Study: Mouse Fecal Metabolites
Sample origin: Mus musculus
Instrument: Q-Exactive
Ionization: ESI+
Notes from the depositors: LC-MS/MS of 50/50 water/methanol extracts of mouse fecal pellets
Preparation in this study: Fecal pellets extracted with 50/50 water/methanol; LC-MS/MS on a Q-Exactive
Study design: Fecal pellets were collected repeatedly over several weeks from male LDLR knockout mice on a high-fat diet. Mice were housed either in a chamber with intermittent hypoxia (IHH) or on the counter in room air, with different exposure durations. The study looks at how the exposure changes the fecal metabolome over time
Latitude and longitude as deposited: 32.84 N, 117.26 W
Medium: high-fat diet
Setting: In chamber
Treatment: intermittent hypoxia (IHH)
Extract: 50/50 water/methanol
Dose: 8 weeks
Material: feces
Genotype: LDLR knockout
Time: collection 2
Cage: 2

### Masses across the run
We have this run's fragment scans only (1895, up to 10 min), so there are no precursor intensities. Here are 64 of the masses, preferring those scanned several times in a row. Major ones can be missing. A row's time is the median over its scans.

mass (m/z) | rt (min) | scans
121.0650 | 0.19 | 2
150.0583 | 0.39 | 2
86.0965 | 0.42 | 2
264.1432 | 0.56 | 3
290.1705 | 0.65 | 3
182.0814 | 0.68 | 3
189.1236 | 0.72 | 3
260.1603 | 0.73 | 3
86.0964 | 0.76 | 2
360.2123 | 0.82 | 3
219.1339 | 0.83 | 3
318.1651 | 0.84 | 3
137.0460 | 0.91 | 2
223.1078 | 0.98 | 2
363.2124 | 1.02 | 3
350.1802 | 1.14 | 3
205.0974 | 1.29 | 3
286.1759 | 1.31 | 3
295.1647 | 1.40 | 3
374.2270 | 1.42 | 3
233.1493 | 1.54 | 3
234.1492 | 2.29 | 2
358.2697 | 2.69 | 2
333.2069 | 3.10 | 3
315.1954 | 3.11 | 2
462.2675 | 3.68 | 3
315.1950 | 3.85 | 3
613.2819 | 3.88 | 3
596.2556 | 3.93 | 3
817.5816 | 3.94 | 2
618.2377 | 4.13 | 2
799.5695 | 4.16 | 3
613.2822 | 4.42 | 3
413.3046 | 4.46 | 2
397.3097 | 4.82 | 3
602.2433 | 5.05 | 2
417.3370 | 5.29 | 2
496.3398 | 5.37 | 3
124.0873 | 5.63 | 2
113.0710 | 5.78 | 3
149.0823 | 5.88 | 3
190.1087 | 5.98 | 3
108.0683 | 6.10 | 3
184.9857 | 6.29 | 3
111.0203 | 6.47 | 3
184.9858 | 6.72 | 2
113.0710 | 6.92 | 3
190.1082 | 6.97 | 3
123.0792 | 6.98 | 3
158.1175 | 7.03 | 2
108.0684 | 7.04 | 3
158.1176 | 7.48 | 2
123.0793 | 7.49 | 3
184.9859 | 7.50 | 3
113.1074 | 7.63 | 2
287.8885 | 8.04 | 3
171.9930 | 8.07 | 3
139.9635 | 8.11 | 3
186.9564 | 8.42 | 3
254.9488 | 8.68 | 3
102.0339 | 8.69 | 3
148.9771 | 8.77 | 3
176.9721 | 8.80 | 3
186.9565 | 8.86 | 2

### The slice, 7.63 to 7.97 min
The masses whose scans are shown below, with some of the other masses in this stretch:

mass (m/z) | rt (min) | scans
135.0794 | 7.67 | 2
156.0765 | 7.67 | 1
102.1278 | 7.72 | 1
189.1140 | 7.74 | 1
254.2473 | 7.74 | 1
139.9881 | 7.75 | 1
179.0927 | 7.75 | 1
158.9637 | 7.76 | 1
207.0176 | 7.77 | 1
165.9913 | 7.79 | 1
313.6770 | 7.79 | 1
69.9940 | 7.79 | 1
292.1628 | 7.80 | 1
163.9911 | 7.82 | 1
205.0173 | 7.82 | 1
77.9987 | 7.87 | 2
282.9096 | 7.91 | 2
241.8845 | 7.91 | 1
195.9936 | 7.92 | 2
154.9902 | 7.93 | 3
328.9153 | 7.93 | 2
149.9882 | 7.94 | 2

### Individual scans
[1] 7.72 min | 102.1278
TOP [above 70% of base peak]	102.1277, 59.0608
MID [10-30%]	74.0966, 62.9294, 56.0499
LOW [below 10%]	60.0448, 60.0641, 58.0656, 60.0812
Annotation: Ion formula C6H16N+; adduct and structure open.

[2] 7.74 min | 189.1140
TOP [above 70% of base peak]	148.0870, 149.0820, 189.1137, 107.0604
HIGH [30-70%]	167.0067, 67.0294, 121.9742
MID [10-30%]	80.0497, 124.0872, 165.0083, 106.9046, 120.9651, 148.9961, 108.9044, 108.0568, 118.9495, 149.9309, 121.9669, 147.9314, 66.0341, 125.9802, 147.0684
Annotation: Best ion formula, uncertain: C10H13N4+. This scan alone may not settle the call. (p = 0.76).
Annotated peaks: 189.1137 = C10H13N4+ (precursor) | 149.0820 = C7H9N4+ loss of C3H4 | 148.0870 = C8H10N3+ loss of C2H3N | 124.0872 = C6H10N3+ loss of C4H3N | 107.0604 = C6H7N2+ loss of C4H6N2 | 80.0497 = C5H6N+ loss of C5H7N3 | 67.0294 = C3H3N2+ loss of C7H10N2 | 66.0341 = C4H4N+ loss of C6H9N3

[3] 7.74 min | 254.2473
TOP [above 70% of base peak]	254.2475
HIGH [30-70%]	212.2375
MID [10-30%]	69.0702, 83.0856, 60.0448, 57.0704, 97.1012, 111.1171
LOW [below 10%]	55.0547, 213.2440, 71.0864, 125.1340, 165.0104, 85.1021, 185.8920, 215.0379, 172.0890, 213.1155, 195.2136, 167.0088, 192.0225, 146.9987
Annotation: Likely formula C16H31NO ([M+H]+, ion C16H32NO+). (p = 0.79).
Annotated peaks: 254.2475 = C16H32NO+ (precursor) | 212.2375 = C14H30N+ loss of C2H2O | 111.1171 = C8H15+ loss of C8H17NO | 97.1012 = C7H13+ loss of C9H19NO | 85.1021 = C6H13+ loss of C10H19NO | 83.0856 = C6H11+ loss of C10H21NO | 71.0864 = C5H11+ loss of C11H21NO | 69.0702 = C5H9+ loss of C11H23NO | 60.0448 = C2H6NO+ loss of C14H26 | 57.0704 = C4H9+ loss of C12H23NO | 55.0547 = C4H7+ loss of C12H25NO

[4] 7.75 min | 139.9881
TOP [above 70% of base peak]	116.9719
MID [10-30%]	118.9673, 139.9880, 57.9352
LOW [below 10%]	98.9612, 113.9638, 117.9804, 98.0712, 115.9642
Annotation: Likely inorganic or metal-containing ion. (p = 0.80)

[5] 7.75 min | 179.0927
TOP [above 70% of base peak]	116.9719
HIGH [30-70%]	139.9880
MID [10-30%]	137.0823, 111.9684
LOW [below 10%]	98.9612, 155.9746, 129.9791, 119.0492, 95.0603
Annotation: Ion formula C8H11N4O+; adduct and structure open. This scan alone may not settle the call. Some main peaks are unassigned, so the spectrum may be mixed.

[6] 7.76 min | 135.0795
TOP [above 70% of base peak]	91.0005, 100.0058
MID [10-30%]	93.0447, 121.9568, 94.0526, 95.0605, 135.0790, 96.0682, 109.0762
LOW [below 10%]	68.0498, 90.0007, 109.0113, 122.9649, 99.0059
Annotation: Best ion formula, uncertain: C9H11O+. Possibly formed in the source. Some main peaks are unassigned, so the spectrum may be mixed.

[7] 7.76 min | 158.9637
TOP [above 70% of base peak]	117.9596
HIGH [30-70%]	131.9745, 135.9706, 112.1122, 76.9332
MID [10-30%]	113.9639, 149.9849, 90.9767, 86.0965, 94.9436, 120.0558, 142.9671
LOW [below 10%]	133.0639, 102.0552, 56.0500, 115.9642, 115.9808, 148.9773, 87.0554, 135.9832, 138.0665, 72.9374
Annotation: Likely salt cluster ion. (p = 0.80)

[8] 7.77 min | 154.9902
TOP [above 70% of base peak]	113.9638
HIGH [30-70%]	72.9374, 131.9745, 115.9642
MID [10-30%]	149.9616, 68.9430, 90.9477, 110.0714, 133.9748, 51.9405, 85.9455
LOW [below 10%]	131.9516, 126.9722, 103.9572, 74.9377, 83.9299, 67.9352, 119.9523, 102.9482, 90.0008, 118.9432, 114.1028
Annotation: Likely inorganic or metal-containing ion. (p = 0.80)

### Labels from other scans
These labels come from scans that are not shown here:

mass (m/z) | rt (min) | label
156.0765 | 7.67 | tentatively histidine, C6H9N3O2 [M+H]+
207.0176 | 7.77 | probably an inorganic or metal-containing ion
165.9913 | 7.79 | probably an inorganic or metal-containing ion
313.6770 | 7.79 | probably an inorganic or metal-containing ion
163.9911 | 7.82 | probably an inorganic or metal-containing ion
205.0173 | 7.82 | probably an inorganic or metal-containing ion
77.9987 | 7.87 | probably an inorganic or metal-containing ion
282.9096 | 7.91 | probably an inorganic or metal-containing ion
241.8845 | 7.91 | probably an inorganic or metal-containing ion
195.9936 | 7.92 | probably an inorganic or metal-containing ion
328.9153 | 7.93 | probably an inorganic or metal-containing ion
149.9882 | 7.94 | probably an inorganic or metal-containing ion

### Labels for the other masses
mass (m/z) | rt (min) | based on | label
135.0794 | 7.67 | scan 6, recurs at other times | tentatively C9H11O+ (the spectrum may be mixed) (perhaps background, or a peak's tail)
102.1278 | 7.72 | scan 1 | probably C6H16N+
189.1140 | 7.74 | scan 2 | tentatively C10H13N4+
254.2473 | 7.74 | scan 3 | probably C16H31NO [M+H]+
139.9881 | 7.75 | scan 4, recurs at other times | probably an inorganic or metal-containing ion (perhaps background, or a peak's tail)
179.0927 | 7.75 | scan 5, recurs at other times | probably C8H11N4O+ (the spectrum may be mixed) (perhaps background, or a peak's tail)
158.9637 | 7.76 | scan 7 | probably a salt cluster ion
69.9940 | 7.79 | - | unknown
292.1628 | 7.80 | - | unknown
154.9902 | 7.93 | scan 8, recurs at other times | probably an inorganic or metal-containing ion (perhaps background, or a peak's tail)